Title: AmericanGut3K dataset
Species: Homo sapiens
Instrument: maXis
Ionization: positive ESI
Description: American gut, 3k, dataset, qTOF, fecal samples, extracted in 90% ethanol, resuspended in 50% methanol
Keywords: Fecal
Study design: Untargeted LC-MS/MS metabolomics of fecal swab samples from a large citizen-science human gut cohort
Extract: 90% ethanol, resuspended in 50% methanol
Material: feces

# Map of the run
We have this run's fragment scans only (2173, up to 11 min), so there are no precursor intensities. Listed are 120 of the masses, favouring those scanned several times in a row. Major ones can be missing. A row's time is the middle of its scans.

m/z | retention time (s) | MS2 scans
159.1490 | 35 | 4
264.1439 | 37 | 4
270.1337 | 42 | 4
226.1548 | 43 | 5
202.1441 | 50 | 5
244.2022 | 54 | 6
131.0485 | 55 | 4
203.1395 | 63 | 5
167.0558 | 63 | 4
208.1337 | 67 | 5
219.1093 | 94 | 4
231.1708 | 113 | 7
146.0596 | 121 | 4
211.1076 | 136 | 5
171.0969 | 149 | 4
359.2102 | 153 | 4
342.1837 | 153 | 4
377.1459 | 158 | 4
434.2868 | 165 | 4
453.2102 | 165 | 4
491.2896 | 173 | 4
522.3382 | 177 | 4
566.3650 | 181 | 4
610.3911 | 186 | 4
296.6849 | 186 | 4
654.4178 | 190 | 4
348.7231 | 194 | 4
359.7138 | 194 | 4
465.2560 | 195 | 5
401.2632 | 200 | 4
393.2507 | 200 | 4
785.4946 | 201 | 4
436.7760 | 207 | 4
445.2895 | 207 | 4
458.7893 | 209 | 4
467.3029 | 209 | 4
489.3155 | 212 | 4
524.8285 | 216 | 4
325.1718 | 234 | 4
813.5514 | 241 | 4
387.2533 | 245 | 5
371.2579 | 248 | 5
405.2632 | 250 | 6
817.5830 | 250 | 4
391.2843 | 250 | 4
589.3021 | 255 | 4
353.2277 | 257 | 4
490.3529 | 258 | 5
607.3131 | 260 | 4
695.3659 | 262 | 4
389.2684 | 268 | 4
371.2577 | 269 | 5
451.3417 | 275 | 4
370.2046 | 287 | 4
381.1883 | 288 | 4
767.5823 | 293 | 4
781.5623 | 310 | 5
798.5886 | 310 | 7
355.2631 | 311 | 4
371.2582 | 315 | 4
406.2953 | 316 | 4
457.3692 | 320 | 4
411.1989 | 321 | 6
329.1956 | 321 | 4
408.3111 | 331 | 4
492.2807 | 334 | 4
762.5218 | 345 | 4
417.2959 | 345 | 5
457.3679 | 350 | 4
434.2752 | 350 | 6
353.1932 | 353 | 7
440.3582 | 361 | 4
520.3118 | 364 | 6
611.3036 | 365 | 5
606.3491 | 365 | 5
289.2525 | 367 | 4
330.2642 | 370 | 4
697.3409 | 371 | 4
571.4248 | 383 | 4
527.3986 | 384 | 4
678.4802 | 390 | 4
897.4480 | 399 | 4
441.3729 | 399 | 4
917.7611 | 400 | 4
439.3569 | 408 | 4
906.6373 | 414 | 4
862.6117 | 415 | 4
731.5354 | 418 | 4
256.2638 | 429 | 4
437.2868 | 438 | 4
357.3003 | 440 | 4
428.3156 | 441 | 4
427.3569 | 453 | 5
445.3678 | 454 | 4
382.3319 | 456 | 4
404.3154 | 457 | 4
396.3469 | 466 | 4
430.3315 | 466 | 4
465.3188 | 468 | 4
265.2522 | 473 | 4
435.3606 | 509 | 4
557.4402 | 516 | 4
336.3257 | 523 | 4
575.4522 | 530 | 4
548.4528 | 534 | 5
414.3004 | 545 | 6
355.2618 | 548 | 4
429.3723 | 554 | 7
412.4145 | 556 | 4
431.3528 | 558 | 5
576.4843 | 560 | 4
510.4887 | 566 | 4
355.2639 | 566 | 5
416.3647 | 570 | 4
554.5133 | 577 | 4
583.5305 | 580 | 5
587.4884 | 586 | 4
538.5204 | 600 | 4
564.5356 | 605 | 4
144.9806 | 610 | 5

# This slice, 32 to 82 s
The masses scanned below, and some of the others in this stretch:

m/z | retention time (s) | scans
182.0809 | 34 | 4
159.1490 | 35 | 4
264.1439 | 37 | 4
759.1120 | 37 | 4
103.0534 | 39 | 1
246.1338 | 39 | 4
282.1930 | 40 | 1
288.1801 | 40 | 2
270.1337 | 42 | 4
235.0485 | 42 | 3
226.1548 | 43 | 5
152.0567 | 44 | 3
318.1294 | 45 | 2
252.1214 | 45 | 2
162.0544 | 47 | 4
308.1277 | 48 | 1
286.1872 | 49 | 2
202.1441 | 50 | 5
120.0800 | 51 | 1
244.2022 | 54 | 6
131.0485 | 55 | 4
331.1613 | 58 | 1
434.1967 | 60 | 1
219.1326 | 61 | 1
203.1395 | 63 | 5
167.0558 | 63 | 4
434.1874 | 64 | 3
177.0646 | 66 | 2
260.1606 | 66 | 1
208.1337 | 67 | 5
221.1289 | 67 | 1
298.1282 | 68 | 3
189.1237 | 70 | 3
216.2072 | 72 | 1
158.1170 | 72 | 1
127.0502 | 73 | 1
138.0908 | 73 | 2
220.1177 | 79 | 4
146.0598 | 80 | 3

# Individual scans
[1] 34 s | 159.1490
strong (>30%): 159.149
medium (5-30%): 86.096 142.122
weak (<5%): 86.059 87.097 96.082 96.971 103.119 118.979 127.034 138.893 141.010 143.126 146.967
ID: Likely formula C8H18N2O ([M+H]+, ion C8H19N2O+). This scan alone may not settle the call. Confidence 0.92.
Annotated peaks: 86.059 C4H8NO+ (loss of C4H11N); 86.096 C5H12N+ (loss of C3H7NO); 142.122 C8H16NO+ (loss of NH3); 159.149 C8H19N2O+ (precursor)
Ranked candidates for C8H18N2O [M+H]+: C3:0 Cadaverine, CCC(=O)NCCCCCN 16%; other 84%

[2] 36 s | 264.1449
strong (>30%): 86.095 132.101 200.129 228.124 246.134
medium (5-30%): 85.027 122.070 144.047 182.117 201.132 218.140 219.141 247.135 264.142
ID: The ion is C11H22NO6+. This scan alone may not settle the call.

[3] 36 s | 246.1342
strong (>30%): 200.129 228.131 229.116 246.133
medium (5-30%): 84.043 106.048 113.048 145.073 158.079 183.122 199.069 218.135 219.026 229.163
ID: The ion is C11H20NO5+. This scan alone may not settle the call.

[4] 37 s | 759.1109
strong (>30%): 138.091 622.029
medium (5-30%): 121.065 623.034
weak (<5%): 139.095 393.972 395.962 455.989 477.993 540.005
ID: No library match. No formula scored well. Small ions: 138.091 C8H12NO+, 121.065 C8H9O+.

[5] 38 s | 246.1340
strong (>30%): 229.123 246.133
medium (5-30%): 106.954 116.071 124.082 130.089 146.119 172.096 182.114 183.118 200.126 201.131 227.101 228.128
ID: The ion is C11H20NO5+. This scan alone may not settle the call.

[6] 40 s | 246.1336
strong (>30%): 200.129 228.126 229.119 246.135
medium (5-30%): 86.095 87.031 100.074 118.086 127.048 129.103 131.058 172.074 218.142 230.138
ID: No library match. No formula scored well. Losses from the precursor: CH2O2 to 200.129. Small ions: 118.086 C5H12NO2+.

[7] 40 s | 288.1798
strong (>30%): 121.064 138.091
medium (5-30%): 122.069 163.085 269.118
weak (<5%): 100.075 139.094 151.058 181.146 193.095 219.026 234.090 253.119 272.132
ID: Ion formula probably C14H26NO5+. This scan alone may not settle the call. Confidence 0.79.
Annotated peaks: 121.064 C8H9O+; 138.091 C8H12NO+ (loss of C6H14O4)

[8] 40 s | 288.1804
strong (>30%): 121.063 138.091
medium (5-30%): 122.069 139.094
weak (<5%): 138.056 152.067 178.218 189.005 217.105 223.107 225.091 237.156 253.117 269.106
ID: Ion formula probably C14H26NO5+. This scan alone may not settle the call.

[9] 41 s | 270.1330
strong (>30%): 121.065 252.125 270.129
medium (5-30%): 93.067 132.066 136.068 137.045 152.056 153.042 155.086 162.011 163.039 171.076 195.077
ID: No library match. No formula scored well. Small ions: 155.086 C12H11+, 121.065 C8H9O+.

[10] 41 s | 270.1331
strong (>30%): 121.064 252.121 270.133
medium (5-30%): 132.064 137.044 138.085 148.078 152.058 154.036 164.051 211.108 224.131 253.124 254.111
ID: Likely formula C13H19NO5 ([M+H]+, ion C13H20NO5+).

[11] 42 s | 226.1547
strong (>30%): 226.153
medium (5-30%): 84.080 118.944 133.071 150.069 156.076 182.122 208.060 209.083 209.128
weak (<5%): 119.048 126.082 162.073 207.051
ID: Ion formula probably C11H20N3O2+.

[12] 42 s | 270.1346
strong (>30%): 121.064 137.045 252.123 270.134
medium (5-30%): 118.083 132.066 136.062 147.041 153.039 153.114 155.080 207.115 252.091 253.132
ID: Ion formula probably C14H16N5O+. Confidence 0.57.
Annotated peaks: 121.064 C8H9O+ (loss of C6H7N5); 136.062 C5H6N5+ (loss of C9H10O); 137.045 C5H5N4O+ (loss of C9H11N); 252.123 C14H14N5+ (loss of H2O); 253.132 C14H15N5+•; 270.134 C14H16N5O+ (precursor)

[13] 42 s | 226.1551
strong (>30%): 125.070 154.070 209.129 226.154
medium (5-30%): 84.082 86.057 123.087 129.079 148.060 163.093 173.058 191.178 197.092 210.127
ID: Ion formula probably C11H20N3O2+.

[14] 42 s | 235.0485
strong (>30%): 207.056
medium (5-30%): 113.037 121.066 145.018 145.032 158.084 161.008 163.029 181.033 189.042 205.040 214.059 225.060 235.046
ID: Likely metal adduct ion. This scan alone may not settle the call. Confidence 0.84.

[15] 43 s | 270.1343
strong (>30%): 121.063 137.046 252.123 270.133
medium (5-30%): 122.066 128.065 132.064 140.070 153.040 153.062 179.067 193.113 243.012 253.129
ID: Ion formula probably C13H20NO5+. This scan alone may not settle the call. Confidence 0.79.
Annotated peaks: 132.064 C5H10NO3+ (loss of C8H10O2); 137.046 C7H7NO2+•; 140.070 C7H10NO2+ (loss of C6H10O3); 252.123 C13H18NO4+ (loss of H2O); 270.133 C13H20NO5+ (precursor)

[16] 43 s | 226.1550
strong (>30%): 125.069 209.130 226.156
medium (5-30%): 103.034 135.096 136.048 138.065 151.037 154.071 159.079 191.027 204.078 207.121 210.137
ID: The ion is C11H20N3O2+. This scan alone may not settle the call.

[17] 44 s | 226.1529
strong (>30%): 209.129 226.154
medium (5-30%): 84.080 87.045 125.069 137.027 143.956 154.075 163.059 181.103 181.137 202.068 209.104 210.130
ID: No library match. No formula scored well. Small ions: 84.080 C5H10N+.

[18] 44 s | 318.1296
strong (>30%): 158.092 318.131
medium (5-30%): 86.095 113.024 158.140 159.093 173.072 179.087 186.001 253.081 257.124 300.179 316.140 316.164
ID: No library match. No formula scored well. Small ions: 113.024 C5H5O3+.

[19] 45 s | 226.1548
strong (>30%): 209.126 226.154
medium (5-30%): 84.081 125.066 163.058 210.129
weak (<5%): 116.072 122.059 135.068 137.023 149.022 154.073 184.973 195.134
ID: The ion is C11H20N3O2+. This scan alone may not settle the call.

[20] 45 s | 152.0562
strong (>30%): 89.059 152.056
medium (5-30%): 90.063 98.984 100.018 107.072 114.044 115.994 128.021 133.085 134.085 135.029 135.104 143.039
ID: The ion is C5H6N5O+. This scan alone may not settle the call.

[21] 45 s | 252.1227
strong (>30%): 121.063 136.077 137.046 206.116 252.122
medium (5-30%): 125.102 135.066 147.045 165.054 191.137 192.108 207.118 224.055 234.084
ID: The ion is C13H18NO4+.

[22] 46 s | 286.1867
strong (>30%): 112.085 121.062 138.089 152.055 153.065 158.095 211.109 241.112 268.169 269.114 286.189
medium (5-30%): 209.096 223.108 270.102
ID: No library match. No formula scored well. Small ions: 153.065 C7H9N2O2+.

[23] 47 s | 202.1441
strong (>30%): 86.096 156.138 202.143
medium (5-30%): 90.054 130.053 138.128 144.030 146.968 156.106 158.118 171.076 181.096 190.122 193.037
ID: Likely formula C10H19NO3 ([M+H]+, ion C10H20NO3+). Confidence 0.78.
Annotated peaks: 86.096 C5H12N+ (loss of C5H8O3); 90.054 C3H8NO2+ (loss of C7H12O); 138.128 C9H16N+ (loss of CH2O2 + H2O); 156.138 C9H18NO+ (loss of CH2O2); 202.143 C10H20NO3+ (precursor)

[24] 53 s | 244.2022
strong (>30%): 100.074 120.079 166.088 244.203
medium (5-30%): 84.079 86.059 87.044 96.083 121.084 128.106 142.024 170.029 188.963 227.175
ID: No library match. No formula scored well. Losses from the precursor: NH3 to 227.175. Small ions: 87.044 C4H7O2+, 86.059 C4H8NO+.

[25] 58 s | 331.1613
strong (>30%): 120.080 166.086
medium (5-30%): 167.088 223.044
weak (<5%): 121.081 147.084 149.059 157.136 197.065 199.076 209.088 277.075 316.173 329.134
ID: The ion at 166.086 would be the monomer if this is a proton-bound dimer. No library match. Candidate ion formulas, none certain: C13H23N4O6+, score 0.11. Small ions: 166.086 C9H12NO2+, 120.080 C8H10N+.

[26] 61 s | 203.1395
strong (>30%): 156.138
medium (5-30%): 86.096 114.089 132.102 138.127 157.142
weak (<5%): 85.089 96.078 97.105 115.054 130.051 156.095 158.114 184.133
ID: The ion is C9H19N2O3+. This scan alone may not settle the call.

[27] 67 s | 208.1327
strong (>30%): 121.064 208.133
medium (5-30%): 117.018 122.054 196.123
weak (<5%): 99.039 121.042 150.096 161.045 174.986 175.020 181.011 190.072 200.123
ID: The ion is C12H18NO2+. Confidence 0.98.
Annotated peaks: 121.064 C8H9O+ (loss of C4H9NO); 208.133 C12H18NO2+ (precursor)

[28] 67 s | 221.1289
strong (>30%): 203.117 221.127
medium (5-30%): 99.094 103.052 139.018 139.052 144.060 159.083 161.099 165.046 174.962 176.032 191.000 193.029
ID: Ion formula probably C12H17N2O2+. This scan alone may not settle the call.

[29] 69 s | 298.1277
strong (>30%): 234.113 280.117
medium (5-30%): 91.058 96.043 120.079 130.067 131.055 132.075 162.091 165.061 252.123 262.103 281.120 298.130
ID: The ion is C14H20NO6+. Confidence 0.98.
Annotated peaks: 162.091 C10H12NO+ (loss of C4H8O5); 252.123 C13H18NO4+ (loss of CH2O2); 280.117 C14H18NO5+ (loss of H2O); 298.130 C14H20NO6+ (precursor)

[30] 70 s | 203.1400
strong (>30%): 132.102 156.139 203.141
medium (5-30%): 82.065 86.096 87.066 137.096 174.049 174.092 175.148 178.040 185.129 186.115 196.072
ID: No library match. No formula scored well. Losses from the precursor: H2O to 185.129. Small ions: 137.096 C9H13O+, 132.102 C6H14NO2+, 86.096 C5H12N+, 82.065 C5H8N+.

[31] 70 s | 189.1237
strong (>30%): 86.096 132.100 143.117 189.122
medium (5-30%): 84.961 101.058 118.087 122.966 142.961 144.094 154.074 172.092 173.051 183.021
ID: [M+H]+ of C8H16N2O3; probably Gly-Leu, CC(C)CC(NC(=O)CN)C(=O)O or a near isomer. This scan alone may not settle the call. Confidence 0.76.
Annotated peaks: 86.096 C5H12N+ (loss of C3H5NO3); 143.117 C7H15N2O+ (loss of CH2O2); 189.122 C8H17N2O3+ (precursor)

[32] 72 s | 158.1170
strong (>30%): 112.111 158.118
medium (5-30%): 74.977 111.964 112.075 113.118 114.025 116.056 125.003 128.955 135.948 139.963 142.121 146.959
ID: Ion formula probably C8H16NO2+.

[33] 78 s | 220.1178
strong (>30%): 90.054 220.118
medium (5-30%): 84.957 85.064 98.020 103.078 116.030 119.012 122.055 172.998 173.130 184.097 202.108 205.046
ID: [M+H]+ of C9H17NO5; best candidate, uncertain: pantothenic acid, CC(C)(CO)C(O)C(=O)NCCC(=O)O.

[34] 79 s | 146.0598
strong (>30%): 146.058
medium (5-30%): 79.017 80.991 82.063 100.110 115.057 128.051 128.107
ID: Ion formula probably C9H8NO+.

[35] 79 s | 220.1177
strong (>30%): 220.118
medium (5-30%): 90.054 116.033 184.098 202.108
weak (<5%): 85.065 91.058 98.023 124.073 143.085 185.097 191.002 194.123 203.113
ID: The ion is C9H18NO5+. This scan alone may not settle the call.

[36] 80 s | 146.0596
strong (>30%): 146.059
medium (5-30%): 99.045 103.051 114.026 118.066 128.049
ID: The ion is C9H8NO+.

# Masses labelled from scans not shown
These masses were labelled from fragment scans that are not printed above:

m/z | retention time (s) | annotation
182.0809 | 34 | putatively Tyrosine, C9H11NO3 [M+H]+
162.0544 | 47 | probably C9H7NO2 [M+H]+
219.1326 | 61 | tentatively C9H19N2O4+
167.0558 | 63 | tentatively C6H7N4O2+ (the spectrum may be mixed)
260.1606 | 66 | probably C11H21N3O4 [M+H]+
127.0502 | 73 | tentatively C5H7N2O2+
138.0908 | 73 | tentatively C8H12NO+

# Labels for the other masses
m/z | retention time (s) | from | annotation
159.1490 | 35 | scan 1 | probably C8H18N2O [M+H]+
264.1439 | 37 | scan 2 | probably C11H22NO6+
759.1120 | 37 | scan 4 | not assigned
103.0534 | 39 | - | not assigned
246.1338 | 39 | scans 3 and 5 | probably C11H20NO5+
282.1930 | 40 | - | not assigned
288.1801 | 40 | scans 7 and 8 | tentatively C14H26NO5+
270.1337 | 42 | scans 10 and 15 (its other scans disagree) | probably C13H19NO5 [M+H]+
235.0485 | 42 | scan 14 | probably a metal adduct ion
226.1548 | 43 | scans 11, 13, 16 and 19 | tentatively C11H20N3O2+
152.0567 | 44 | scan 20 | probably C5H6N5O+
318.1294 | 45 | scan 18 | not assigned
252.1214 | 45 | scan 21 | probably C13H18NO4+
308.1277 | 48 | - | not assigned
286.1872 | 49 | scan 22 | not assigned
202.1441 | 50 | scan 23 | probably C10H19NO3 [M+H]+
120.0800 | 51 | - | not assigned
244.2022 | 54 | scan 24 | not assigned
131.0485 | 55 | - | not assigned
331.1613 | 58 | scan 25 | not assigned
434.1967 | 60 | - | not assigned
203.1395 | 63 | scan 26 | probably C9H19N2O3+
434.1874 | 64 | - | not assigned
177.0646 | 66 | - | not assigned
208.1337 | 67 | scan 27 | C12H18NO2+
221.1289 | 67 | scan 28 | tentatively C12H17N2O2+
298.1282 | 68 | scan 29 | C14H20NO6+
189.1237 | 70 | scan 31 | likely Gly-Leu or an isomer, C8H16N2O3 [M+H]+
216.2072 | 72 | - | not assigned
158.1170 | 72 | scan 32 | tentatively C8H16NO2+
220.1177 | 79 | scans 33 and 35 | tentatively pantothenic acid, C9H17NO5 [M+H]+
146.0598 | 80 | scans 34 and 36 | tentatively C9H8NO+